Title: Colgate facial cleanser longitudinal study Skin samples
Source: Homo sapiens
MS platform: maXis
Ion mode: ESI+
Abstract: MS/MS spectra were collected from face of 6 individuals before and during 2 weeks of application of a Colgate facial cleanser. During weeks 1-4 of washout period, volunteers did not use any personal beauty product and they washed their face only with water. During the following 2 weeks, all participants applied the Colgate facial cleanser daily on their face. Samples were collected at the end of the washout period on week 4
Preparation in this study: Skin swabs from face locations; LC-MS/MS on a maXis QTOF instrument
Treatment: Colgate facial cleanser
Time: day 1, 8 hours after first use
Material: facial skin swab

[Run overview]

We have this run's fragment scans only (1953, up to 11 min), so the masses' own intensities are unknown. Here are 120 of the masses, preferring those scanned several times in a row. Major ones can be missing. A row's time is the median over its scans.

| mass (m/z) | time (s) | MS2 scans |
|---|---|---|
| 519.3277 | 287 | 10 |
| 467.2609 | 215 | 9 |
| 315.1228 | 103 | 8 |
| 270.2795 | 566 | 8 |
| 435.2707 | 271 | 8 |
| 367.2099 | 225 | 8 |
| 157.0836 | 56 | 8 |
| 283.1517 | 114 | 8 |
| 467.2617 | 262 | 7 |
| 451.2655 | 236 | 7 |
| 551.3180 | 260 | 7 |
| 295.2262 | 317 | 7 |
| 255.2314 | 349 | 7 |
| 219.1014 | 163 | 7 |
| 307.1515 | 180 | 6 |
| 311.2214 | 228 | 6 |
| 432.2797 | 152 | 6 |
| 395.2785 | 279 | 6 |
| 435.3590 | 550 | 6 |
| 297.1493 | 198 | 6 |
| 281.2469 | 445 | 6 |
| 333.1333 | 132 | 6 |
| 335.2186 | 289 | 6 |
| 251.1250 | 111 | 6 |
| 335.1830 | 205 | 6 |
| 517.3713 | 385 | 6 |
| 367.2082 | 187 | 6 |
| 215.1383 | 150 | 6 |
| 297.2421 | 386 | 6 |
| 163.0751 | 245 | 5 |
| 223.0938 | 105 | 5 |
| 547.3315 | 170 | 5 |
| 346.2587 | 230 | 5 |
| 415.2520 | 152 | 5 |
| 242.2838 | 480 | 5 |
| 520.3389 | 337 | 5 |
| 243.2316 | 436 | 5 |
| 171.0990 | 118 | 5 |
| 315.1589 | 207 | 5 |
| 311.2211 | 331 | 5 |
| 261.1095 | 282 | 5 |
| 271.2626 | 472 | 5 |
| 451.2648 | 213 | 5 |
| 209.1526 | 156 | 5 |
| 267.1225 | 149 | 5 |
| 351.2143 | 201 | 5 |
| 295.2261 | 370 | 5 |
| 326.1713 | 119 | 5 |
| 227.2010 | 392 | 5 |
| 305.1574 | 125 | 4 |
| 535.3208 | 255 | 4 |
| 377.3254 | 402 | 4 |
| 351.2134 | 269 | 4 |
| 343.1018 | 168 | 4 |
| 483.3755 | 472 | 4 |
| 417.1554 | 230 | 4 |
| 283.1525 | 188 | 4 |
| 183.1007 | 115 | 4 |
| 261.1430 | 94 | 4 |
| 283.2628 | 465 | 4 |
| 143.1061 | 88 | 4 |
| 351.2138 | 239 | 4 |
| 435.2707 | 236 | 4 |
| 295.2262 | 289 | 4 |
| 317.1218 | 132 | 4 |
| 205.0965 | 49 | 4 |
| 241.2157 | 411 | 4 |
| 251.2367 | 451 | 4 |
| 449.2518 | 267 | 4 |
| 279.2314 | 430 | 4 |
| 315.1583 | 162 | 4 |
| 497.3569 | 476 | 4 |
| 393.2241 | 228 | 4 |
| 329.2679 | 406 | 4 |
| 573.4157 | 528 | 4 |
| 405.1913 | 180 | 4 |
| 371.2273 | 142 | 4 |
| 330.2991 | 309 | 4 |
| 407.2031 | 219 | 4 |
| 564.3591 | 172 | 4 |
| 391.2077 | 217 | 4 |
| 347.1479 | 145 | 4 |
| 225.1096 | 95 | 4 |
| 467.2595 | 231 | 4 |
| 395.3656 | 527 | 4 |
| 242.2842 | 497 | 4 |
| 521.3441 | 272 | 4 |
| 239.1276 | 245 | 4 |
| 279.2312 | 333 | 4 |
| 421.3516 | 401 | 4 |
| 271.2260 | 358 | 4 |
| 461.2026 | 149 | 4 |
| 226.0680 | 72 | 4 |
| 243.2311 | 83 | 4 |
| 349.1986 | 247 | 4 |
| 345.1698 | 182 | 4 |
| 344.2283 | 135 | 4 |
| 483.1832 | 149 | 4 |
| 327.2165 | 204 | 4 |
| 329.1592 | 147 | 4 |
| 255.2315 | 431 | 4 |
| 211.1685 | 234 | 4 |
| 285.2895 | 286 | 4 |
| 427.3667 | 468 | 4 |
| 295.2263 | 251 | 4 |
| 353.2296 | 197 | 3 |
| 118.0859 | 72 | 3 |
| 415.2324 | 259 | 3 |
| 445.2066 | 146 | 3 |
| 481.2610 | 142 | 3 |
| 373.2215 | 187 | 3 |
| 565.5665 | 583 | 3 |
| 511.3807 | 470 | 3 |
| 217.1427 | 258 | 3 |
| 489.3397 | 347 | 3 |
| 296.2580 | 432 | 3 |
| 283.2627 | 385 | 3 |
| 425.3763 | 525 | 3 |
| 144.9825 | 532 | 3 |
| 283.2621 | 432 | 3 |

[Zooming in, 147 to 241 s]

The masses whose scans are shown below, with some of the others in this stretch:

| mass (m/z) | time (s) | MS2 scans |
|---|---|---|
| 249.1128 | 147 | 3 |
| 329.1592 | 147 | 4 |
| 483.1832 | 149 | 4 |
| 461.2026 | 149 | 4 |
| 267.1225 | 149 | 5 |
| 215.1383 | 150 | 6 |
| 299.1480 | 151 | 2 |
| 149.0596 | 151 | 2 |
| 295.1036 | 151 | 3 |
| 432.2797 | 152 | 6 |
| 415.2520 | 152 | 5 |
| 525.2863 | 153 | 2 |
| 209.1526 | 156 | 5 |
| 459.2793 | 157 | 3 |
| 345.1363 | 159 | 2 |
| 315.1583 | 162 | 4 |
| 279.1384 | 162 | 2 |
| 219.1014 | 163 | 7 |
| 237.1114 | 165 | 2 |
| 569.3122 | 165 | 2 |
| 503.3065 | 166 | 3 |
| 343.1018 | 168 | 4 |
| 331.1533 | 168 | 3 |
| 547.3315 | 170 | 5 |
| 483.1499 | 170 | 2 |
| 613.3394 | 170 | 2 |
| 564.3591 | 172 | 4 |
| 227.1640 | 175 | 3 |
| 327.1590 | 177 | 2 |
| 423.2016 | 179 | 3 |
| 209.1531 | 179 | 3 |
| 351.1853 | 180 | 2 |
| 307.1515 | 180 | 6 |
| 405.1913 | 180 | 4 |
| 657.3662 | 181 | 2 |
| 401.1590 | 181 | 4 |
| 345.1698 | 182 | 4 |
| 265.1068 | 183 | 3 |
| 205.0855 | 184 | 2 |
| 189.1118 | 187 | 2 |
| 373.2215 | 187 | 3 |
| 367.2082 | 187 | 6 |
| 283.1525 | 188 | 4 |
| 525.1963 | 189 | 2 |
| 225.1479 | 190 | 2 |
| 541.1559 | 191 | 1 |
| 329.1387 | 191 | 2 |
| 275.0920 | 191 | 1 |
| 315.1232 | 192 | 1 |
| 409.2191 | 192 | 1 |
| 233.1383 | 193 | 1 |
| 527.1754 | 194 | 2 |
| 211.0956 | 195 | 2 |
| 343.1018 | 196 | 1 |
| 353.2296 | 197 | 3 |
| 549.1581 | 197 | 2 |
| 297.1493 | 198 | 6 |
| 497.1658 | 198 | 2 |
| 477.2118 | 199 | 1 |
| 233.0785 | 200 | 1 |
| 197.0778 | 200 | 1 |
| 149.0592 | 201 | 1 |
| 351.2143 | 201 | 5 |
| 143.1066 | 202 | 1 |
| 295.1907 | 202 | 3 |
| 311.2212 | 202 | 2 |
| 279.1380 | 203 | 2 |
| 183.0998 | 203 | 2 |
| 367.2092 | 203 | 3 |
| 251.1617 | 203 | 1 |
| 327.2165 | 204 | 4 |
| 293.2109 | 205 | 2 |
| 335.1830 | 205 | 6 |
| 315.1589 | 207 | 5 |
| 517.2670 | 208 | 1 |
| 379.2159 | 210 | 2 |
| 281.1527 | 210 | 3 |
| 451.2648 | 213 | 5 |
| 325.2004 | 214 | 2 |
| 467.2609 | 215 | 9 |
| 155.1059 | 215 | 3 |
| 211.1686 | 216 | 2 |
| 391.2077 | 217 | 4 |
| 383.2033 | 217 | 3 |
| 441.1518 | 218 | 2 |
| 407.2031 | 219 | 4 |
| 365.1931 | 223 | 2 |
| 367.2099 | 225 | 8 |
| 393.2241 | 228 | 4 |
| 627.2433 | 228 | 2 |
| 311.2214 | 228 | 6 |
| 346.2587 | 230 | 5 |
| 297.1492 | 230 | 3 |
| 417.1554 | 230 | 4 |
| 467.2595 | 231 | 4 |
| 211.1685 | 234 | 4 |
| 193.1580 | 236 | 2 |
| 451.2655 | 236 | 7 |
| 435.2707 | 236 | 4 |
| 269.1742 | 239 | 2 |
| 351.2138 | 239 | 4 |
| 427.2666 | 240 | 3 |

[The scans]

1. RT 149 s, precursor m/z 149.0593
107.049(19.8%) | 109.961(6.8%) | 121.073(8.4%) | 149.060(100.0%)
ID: The ion is C9H9O2+. May be an in-source fragment.
Peak assignments:
m/z 149.060 precursor
m/z 107.049 C7H7O+ (C2H2O lost)

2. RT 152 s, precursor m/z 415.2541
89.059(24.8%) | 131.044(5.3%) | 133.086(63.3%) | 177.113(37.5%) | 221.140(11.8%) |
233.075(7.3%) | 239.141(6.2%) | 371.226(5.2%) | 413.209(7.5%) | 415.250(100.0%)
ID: The ion is C18H39O10+. Class: Organooxygen compounds. May be an in-source fragment.
Peak assignments:
m/z 415.250 precursor
m/z 371.226 C16H35O9+ (C2H4O lost)
m/z 221.140 C10H21O5+
m/z 177.113 C8H17O4+
m/z 133.086 C6H13O3+
m/z 89.059 C4H9O2+

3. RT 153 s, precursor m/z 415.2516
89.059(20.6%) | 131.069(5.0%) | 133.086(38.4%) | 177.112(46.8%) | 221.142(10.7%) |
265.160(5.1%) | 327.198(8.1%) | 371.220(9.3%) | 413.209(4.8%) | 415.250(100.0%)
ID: The ion is C18H39O10+. Class: Organooxygen compounds. May be an in-source fragment.
Peak assignments:
m/z 415.250 precursor
m/z 327.198 C14H31O8+ (C4H8O2 lost)
m/z 177.112 C8H17O4+
m/z 133.086 C6H13O3+
m/z 131.069 C6H11O3+
m/z 89.059 C4H9O2+

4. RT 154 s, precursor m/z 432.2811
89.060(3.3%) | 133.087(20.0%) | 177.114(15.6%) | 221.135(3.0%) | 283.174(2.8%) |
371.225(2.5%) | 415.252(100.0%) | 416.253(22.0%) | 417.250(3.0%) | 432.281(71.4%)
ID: [M+NH4]+ of C18H38O10, probably Nonaethylene glycol, OCCOCCOCCOCCOCCOCCOCCOCCOCCO. Class: Organooxygen compounds.
Structure candidates for C18H38O10 [M+NH4]+, most likely first:
Nonaethylene glycol, OCCOCCOCCOCCOCCOCCOCCOCCOCCO 0.85
other 0.15
Peak assignments:
m/z 432.281 precursor
m/z 415.252 C18H39O10+ (NH3 lost)
m/z 133.087 C6H13O3+ (piece *CCOCCOCCO)

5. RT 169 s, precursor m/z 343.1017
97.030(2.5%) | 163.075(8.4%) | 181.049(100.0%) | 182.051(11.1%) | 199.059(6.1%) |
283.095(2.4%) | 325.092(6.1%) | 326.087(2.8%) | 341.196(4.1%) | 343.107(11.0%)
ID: The ion is C15H19O9+.
Peak assignments:
m/z 325.092 C15H17O8+ (H2O lost)
m/z 199.059 C9H11O5+
m/z 181.049 C9H9O4+
m/z 163.075 C10H11O2+

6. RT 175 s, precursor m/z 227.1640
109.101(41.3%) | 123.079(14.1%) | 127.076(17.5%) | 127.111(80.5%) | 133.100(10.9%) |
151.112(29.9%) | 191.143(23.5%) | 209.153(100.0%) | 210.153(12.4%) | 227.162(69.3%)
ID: The ion is C13H23O3+.
Peak assignments:
m/z 227.162 precursor
m/z 209.153 C13H21O2+ (H2O lost)
m/z 191.143 C13H19O+ (2 H2O lost)
m/z 151.112 C10H15O+ (C3H8O2 lost)
m/z 133.100 C10H13+
m/z 127.111 C8H15O+
m/z 127.076 C7H11O2+
m/z 109.101 C8H13+

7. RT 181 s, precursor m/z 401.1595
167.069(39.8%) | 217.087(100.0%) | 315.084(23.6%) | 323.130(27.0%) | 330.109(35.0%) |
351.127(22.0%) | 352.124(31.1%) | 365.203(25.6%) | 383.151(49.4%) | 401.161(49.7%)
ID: The ion is C22H25O7+.
Peak assignments:
m/z 401.161 precursor
m/z 383.151 C22H23O6+ (H2O lost)
m/z 323.130 C20H19O4+ (C2H6O3 lost)
m/z 315.084 C17H15O6+ (C5H10O lost)
m/z 217.087 C13H13O3+
m/z 167.069 C9H11O3+

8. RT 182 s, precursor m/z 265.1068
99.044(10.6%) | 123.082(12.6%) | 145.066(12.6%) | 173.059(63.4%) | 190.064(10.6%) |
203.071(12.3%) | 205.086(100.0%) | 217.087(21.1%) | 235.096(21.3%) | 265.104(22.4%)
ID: The ion is C14H17O5+.
Peak assignments:
m/z 265.104 precursor
m/z 235.096 C13H15O4+ (CH2O lost)
m/z 217.087 C13H13O3+ (CH4O2 lost)
m/z 205.086 C12H13O3+ (C2H4O2 lost)
m/z 203.071 C12H11O3+ (C2H6O2 lost)
m/z 173.059 C11H9O2+ (C3H8O3 lost)
m/z 145.066 C10H9O+
m/z 99.044 C5H7O2+

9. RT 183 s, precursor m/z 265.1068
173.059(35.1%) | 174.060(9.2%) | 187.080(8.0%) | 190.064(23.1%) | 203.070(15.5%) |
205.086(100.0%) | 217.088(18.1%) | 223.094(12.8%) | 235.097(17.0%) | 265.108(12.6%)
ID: The ion is C14H17O5+.
Peak assignments:
m/z 265.108 precursor
m/z 235.097 C13H15O4+ (CH2O lost)
m/z 205.086 C12H13O3+ (C2H4O2 lost)
m/z 203.070 C12H11O3+ (C2H6O2 lost)
m/z 173.059 C11H9O2+ (C3H8O3 lost)

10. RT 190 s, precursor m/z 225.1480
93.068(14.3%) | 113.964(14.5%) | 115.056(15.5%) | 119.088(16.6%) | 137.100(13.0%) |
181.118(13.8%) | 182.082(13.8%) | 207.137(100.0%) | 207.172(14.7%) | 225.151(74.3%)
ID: Neutral losses: H2O to 207.137. Tentative formulas, best first: C13H21O3+ 0.48. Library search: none.

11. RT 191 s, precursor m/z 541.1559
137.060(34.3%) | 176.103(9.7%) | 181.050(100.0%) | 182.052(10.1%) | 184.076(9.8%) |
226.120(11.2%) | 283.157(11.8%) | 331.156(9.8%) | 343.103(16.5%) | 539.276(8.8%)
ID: C24H29O14+; most likely C24H28O14 as [M+H]+. No structure assigned. A better scan would help confirm this.
Structure candidates for C24H28O14 [M+H]+, most likely first:
COc1cc(C(=O)OCC2OC(OC(=O)c3cc(OC)c(O)c(OC)c3)C(O)C(O)C2O)cc(OC)c1O 0.27
COc1cc(C(=O)OCC2OC(Oc3c(OC)cc(C(=O)O)cc3OC)C(O)C(O)C2O)cc(OC)c1O 0.23
other 0.50
Peak assignments:
m/z 343.103 C15H19O9+
m/z 331.156 C19H23O5+
m/z 181.050 C9H9O4+
m/z 137.060 C8H9O2+

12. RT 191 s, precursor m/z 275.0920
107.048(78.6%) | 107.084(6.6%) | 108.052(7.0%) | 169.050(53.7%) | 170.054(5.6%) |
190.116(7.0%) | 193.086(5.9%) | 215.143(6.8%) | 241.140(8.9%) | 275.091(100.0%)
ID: Tentatively phloretin, O=C(CCc1ccc(O)cc1)c1c(O)cc(O)cc1O or a related isomer (C15H14O5, [M+H]+).
Structure candidates for C15H14O5 [M+H]+, most likely first:
phloretin, O=C(CCc1ccc(O)cc1)c1c(O)cc(O)cc1O 0.34
other 0.66
Peak assignments:
m/z 275.091 precursor
m/z 193.086 C11H13O3+ (C4H2O2 lost)
m/z 169.050 C8H9O4+
m/z 107.084 C8H11+
m/z 107.048 C7H7O+

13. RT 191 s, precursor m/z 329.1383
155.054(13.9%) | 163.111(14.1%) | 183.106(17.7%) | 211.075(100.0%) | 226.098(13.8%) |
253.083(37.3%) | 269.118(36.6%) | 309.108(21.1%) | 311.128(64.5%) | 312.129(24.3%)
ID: C19H21O5+; most likely C19H20O5 as [M+H]+. No structure assigned.

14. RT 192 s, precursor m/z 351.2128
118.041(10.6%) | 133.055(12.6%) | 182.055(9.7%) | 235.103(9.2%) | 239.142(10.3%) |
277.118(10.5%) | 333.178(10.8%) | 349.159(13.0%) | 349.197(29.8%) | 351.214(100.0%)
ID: Ion formula probably C20H31O5+. A better scan would help confirm this.

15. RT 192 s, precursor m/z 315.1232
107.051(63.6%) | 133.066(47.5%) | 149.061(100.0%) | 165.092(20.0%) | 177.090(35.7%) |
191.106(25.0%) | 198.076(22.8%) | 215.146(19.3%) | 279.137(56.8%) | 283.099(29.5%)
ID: No formula scored well. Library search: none.

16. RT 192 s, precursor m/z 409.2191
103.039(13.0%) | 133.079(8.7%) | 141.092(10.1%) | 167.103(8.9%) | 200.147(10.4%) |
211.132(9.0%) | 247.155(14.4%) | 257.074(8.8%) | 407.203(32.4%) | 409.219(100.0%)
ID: Small ions: 141.092 C8H13O2+, 103.039 C4H7O3+. No formula scored well. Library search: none.

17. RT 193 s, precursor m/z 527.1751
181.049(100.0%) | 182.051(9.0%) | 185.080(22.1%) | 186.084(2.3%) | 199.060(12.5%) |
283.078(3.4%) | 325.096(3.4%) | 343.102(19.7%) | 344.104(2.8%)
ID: Tentatively COc1cc(C(=O)OCC2OC(Oc3cc(OC)c(OC)c(OC)c3)C(O)C(O)C2O)cc(OC)c1O or a related isomer (C24H30O13, [M+H]+). Class: Tannins.
Structure candidates for C24H30O13 [M+H]+, most likely first:
COc1cc(C(=O)OCC2OC(Oc3cc(OC)c(OC)c(OC)c3)C(O)C(O)C2O)cc(OC)c1O 0.12
COc1cc(OC)c(OC2OC(COC(=O)c3cc(OC)c(O)c(OC)c3)C(O)C(O)C2O)c(OC)c1 (in silico) 0.04
other 0.84
Peak assignments:
m/z 343.102 C15H19O9+
m/z 199.060 C9H11O5+
m/z 185.080 C9H13O4+
m/z 181.049 C9H9O4+

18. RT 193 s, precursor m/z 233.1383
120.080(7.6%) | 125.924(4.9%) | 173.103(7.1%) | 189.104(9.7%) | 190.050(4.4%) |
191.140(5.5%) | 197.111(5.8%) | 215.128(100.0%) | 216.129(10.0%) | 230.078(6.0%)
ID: C11H21O5+; most likely C11H20O5 as [M+H]+. No structure assigned. A better scan would help confirm this.
Structure candidates for C11H20O5 [M+H]+, most likely first:
9-(2-hydroxyethoxy)-9-oxononanoic acid, O=C(O)CCCCCCCC(=O)OCCO (in silico) 0.17
other 0.83
Peak assignments:
m/z 215.128 C11H19O4+ (H2O lost)

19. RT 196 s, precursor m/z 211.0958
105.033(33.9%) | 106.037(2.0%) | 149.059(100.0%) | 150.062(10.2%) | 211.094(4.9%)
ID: [M+H]+ of C11H14O4, probably 2-(2-Hydroxyethoxy)ethyl benzoate, O=C(OCCOCCO)c1ccccc1. Class: Benzene and substituted derivatives.
Structure candidates for C11H14O4 [M+H]+, most likely first:
2-(2-Hydroxyethoxy)ethyl benzoate, O=C(OCCOCCO)c1ccccc1 0.76
other 0.24
Peak assignments:
m/z 211.094 precursor
m/z 149.059 C9H9O2+ (piece *CCOC(=O)c1ccccc1)
m/z 105.033 C7H5O+ benzoyl

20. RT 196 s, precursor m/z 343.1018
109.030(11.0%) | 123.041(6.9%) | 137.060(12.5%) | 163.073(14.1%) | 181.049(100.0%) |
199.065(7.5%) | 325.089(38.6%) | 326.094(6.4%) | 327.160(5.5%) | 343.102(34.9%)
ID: C15H19O9+; most likely C15H18O9 as [M+H]+. No structure assigned. A better scan would help confirm this.
Peak assignments:
m/z 343.102 precursor
m/z 325.089 C15H17O8+ (H2O lost)
m/z 181.049 C9H9O4+
m/z 137.060 C8H9O2+

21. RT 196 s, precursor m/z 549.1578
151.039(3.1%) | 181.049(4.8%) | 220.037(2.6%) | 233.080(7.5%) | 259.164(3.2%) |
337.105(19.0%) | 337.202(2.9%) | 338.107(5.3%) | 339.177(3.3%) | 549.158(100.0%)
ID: Elutes with scan 17, and the two masses fit one molecule, C24H30O13, as [M+H]+ there and [M+Na]+ here. So this ion is probably C24H30NaO13+.
Peak assignments:
m/z 549.158 precursor
m/z 337.105 C18H18NaO5+
m/z 181.049 C9H9O4+
m/z 151.039 C8H7O3+

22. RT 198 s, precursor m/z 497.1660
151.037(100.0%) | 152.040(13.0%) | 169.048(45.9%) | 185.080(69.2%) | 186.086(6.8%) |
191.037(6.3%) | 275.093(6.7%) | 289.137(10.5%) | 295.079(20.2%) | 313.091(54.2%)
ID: C23H29O12+; most likely C23H28O12 as [M+H]+. No structure assigned. Class: Tannins.
Structure candidates for C23H28O12 [M+H]+, most likely first:
COc1cc(C(=O)OCC2OC(Oc3cc(OC)c(OC)c(OC)c3)C(O)C(O)C2O)ccc1O 0.44
other 0.56
Peak assignments:
m/z 313.091 C14H17O8+
m/z 295.079 C14H15O7+
m/z 185.080 C9H13O4+
m/z 169.048 C8H9O4+
m/z 151.037 C8H7O3+

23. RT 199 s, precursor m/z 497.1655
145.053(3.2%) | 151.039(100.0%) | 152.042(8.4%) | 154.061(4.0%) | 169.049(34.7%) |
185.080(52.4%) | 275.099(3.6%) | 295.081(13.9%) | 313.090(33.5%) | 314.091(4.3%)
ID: Tentatively COc1cc(C(=O)OCC2OC(Oc3cc(OC)c(OC)c(OC)c3)C(O)C(O)C2O)ccc1O or a related isomer (C23H28O12, [M+H]+). Class: Tannins.
Peak assignments:
m/z 313.090 C14H17O8+
m/z 295.081 C14H15O7+
m/z 185.080 C9H13O4+
m/z 169.049 C8H9O4+
m/z 151.039 C8H7O3+

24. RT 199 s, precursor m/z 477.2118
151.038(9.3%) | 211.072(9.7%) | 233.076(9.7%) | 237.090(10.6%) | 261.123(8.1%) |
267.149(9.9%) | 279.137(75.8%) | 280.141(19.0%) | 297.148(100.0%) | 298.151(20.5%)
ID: Ion formula probably C25H33O9+.
Peak assignments:
m/z 297.148 C19H21O3+
m/z 279.137 C19H19O2+
m/z 237.090 C16H13O2+
m/z 151.038 C8H7O3+

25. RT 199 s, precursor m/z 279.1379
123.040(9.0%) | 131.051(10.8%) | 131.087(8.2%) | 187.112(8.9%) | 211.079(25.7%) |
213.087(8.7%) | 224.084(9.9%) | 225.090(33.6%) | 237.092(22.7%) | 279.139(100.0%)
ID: Ion formula probably C19H19O2+.

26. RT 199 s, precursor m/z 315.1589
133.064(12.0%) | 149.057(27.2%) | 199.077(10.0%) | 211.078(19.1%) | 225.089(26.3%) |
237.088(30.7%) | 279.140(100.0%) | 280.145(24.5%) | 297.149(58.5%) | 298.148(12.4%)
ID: The ion is C19H23O4+. A better scan would help confirm this.

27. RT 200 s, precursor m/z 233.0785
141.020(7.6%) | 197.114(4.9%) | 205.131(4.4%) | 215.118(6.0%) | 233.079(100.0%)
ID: The ion is C11H14NaO4+. A better scan would help confirm this.

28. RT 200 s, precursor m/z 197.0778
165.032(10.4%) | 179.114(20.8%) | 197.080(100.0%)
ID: Ion formula probably C8H14NaO4+. A better scan would help confirm this.

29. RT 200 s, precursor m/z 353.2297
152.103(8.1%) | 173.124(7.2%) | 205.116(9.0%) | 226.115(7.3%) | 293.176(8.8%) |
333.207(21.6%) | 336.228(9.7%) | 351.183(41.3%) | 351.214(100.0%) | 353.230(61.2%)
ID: Ion formula probably C20H33O5+. A better scan would help confirm this.

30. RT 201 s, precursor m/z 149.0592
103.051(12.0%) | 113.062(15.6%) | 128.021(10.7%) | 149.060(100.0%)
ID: C9H9O2+; most likely C9H8O2 as [M+H]+. No structure assigned.

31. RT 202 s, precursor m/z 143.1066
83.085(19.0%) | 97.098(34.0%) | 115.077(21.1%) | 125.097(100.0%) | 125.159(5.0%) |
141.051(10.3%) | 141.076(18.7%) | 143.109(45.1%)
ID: Ion formula probably C8H15O2+. A better scan would help confirm this.

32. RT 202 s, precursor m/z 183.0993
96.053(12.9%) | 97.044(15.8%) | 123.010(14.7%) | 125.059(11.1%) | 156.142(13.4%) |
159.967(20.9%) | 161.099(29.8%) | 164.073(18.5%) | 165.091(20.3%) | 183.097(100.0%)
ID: Ion formula probably C6H11N6O+. The call may need more than this one scan.

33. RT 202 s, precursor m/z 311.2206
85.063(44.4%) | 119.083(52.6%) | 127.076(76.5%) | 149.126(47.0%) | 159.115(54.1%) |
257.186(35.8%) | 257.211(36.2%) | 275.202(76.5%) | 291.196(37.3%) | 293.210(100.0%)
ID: Neutral losses: H2O to 293.210. No formula scored well. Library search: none.

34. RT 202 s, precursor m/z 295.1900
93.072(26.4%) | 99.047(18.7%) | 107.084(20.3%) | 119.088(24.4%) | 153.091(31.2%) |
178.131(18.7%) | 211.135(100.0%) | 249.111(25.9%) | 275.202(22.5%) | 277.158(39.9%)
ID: Ion formula probably C17H27O4+.

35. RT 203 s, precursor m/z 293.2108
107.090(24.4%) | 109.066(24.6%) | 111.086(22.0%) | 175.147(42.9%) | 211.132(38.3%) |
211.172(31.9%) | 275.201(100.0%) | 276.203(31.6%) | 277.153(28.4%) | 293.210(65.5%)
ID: The ion is C18H29O3+. Some main peaks are unassigned, so the spectrum may be mixed.

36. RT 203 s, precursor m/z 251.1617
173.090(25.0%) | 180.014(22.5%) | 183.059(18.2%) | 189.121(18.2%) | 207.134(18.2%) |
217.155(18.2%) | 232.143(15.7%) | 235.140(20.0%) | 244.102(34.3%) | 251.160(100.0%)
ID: No formula scored well. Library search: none.

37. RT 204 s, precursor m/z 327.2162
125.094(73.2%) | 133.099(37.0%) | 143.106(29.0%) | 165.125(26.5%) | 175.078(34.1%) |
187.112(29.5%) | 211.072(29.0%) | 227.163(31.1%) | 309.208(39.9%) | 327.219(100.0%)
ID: Ion formula probably C18H31O5+. Some main peaks are unassigned, so the spectrum may be mixed.

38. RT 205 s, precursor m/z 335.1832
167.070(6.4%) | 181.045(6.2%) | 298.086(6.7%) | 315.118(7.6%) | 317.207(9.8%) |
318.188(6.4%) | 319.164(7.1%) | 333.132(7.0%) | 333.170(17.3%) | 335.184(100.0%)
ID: Ion formula probably C19H27O5+. A better scan would help confirm this.

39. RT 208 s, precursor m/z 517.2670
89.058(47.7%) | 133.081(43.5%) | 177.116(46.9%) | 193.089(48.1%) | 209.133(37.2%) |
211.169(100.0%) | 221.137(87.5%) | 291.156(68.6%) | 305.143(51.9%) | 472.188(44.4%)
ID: Ion formula probably C25H41O11+. A better scan would help confirm this. Some main peaks are unassigned, so the spectrum may be mixed.

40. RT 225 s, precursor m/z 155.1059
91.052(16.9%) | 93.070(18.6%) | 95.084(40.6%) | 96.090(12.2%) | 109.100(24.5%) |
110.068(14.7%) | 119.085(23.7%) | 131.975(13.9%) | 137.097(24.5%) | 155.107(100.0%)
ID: The ion is C9H15O2+. Class: Lactones.
Peak assignments:
m/z 155.107 precursor
m/z 137.097 C9H13O+ (H2O lost)
m/z 119.085 C9H11+ (2 H2O lost)
m/z 109.100 C8H13+ (CH2O2 lost)
m/z 95.084 C7H11+ (C2H4O2 lost)
m/z 93.070 C7H9+ (C2H6O2 lost)

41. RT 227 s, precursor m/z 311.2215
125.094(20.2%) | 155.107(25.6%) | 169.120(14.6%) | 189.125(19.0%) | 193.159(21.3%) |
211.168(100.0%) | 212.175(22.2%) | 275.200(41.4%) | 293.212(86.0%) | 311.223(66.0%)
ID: The ion is C18H31O4+.
Peak assignments:
m/z 311.223 precursor
m/z 293.212 C18H29O3+ (H2O lost)
m/z 275.200 C18H27O2+ (2 H2O lost)
m/z 211.168 C13H23O2+
m/z 193.159 C13H21O+
m/z 155.107 C9H15O2+

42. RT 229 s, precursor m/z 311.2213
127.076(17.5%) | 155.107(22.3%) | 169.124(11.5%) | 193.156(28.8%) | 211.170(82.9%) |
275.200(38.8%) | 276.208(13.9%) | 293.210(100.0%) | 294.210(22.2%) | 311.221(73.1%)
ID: The ion is C18H31O4+.
Peak assignments:
m/z 311.221 precursor
m/z 293.210 C18H29O3+ (H2O lost)
m/z 275.200 C18H27O2+ (2 H2O lost)
m/z 211.170 C13H23O2+
m/z 155.107 C9H15O2+
m/z 127.076 C7H11O2+

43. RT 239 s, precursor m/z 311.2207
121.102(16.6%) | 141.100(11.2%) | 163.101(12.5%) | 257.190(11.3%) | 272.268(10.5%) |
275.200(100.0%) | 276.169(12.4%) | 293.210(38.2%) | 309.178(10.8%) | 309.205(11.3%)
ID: The ion is C18H31O4+.
Peak assignments:
m/z 293.210 C18H29O3+ (H2O lost)
m/z 275.200 C18H27O2+ (2 H2O lost)
m/z 257.190 C18H25O+ (3 H2O lost)
m/z 121.102 C9H13+

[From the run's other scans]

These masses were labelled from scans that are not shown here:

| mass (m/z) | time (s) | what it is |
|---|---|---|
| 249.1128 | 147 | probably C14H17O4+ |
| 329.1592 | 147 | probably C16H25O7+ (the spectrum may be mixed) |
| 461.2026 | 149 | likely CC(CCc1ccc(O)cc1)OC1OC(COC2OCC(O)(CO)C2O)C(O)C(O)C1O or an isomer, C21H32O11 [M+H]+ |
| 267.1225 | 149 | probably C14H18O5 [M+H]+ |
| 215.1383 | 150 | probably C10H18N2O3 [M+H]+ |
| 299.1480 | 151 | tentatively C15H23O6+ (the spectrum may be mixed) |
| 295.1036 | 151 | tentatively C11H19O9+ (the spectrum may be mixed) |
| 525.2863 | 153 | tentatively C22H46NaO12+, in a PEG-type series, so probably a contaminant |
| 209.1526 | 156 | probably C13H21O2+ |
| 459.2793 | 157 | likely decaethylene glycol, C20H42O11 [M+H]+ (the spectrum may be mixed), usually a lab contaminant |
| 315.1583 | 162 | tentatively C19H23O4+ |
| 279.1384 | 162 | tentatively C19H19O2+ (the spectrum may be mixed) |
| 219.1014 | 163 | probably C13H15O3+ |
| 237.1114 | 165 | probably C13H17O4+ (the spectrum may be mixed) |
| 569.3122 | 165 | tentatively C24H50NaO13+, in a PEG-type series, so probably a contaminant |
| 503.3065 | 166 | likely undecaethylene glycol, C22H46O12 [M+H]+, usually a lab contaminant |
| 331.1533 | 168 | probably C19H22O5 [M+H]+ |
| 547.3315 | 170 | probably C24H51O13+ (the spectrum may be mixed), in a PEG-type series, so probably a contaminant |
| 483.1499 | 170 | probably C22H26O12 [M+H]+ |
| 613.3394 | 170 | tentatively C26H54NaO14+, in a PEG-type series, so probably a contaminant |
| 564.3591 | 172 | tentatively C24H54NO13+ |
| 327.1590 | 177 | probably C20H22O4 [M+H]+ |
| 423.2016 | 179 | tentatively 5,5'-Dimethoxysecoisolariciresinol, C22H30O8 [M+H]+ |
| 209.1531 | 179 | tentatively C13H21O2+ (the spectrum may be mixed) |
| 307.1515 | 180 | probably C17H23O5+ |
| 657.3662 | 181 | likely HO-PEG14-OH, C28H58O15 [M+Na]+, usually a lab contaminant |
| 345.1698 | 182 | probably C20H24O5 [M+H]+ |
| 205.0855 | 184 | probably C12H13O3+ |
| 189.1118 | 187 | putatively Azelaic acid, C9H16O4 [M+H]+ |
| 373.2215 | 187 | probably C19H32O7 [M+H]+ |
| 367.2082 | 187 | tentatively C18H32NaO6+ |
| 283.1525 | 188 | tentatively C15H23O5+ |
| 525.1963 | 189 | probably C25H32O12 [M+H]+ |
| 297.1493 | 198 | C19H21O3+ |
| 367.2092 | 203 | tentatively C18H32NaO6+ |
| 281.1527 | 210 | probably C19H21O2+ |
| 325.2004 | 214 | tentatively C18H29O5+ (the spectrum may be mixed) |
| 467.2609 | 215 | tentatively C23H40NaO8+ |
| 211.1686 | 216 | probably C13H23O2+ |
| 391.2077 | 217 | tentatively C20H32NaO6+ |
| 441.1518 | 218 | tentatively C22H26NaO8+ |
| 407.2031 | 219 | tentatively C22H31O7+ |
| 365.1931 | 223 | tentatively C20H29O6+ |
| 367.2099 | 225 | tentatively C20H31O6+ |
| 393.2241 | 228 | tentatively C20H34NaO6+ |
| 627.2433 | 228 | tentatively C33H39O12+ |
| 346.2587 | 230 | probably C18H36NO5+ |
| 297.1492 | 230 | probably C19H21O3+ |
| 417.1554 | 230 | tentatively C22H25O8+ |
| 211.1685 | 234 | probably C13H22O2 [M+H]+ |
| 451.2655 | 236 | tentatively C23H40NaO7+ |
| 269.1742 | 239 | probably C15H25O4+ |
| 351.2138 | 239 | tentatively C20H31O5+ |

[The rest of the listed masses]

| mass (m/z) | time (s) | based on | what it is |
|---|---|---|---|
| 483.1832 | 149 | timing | probably [M+Na]+ of the molecule that gives 461.2026 (C21H32O11) |
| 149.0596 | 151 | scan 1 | C9H9O2+ |
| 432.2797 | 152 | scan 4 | likely Nonaethylene glycol, C18H38O10 [M+NH4]+, usually a lab contaminant |
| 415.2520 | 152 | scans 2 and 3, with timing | probably [M+H]+ of the molecule that gives 432.2797 (likely Nonaethylene glycol), usually a lab contaminant |
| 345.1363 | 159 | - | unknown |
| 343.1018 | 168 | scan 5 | C15H19O9+ |
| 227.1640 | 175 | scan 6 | C13H23O3+ |
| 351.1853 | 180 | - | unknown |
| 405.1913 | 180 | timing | probably [M+H-H2O]+ of the molecule that gives 423.2016 (tentatively 5,5'-Dimethoxysecoisolariciresinol) |
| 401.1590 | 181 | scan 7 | C22H25O7+ |
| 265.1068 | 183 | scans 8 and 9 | C14H17O5+ |
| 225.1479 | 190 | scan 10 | unknown |
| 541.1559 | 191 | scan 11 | probably C24H28O14 [M+H]+ |
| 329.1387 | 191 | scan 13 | probably C19H20O5 [M+H]+ |
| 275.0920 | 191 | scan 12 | tentatively phloretin or an isomer, C15H14O5 [M+H]+ |
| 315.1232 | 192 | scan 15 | unknown |
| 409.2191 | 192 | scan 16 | unknown |
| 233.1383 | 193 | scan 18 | probably C11H20O5 [M+H]+ |
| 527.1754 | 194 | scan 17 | tentatively COc1cc(C(=O)OCC2OC(Oc3cc(OC)c(OC)c(OC)c3)C(O)C(O)C2O)cc(OC)c1O or an isomer, C24H30O13 [M+H]+ |
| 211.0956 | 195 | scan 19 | likely 2-(2-Hydroxyethoxy)ethyl benzoate, C11H14O4 [M+H]+, usually a lab contaminant |
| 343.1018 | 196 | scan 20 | probably C15H18O9 [M+H]+ |
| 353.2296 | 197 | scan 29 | tentatively C20H33O5+ |
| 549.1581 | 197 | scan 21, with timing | probably [M+Na]+ of the molecule that gives 527.1754 (C24H30O13) |
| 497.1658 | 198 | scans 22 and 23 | tentatively COc1cc(C(=O)OCC2OC(Oc3cc(OC)c(OC)c(OC)c3)C(O)C(O)C2O)ccc1O or an isomer, C23H28O12 [M+H]+ |
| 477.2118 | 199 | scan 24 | tentatively C25H33O9+ |
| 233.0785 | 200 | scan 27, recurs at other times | probably C11H14NaO4+ (perhaps background, or a peak's tail) |
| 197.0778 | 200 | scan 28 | tentatively C8H14NaO4+ |
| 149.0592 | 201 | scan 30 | probably C9H8O2 [M+H]+ |
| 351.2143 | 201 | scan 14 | tentatively C20H31O5+ |
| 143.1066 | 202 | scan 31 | tentatively C8H15O2+ |
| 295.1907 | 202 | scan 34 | tentatively C17H27O4+ |
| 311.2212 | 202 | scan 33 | unknown |
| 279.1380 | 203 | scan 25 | tentatively C19H19O2+ |
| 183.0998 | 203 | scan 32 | tentatively C6H11N6O+ |
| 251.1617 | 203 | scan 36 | unknown |
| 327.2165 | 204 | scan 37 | tentatively C18H31O5+ (the spectrum may be mixed) |
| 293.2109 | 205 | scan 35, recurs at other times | probably C18H29O3+ (the spectrum may be mixed) (perhaps background, or a peak's tail) |
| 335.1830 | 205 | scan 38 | tentatively C19H27O5+ |
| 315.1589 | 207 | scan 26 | probably C19H23O4+ |
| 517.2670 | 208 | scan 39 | tentatively C25H41O11+ (the spectrum may be mixed) |
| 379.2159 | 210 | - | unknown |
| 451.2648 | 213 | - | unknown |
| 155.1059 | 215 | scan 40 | C9H15O2+ |
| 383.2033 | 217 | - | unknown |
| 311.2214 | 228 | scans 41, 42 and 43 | C18H31O4+ |
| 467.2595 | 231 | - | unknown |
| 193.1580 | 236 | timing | probably [M+H-H2O]+ of the molecule that gives 211.1685 (C13H22O2) |
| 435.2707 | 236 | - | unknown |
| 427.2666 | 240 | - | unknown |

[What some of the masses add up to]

- At 149 s, 2 masses probably come from one molecule, likely CC(CCc1ccc(O)cc1)OC1OC(COC2OCC(O)(CO)C2O)C(O)C(O)C1O or an isomer (C21H32O11): 461.2026 [M+H]+ and 483.1832 [M+Na]+.
- At 152 s, 2 masses probably come from one molecule, likely Nonaethylene glycol (C18H38O10), usually a lab contaminant: 432.2797 [M+NH4]+ and 415.2520 [M+H]+.
- At 179 s, 2 masses probably come from one molecule, tentatively 5,5'-Dimethoxysecoisolariciresinol (C22H30O8): 423.2016 [M+H]+ and 405.1913 [M+H-H2O]+.
- At 194 s, 2 masses probably come from one molecule, tentatively COc1cc(C(=O)OCC2OC(Oc3cc(OC)c(OC)c(OC)c3)C(O)C(O)C2O)cc(OC)c1O or an isomer (C24H30O13): 527.1754 [M+H]+ and 549.1581 [M+Na]+.
- At 234 s, 2 masses probably come from one molecule, C13H22O2: 211.1685 [M+H]+ and 193.1580 [M+H-H2O]+.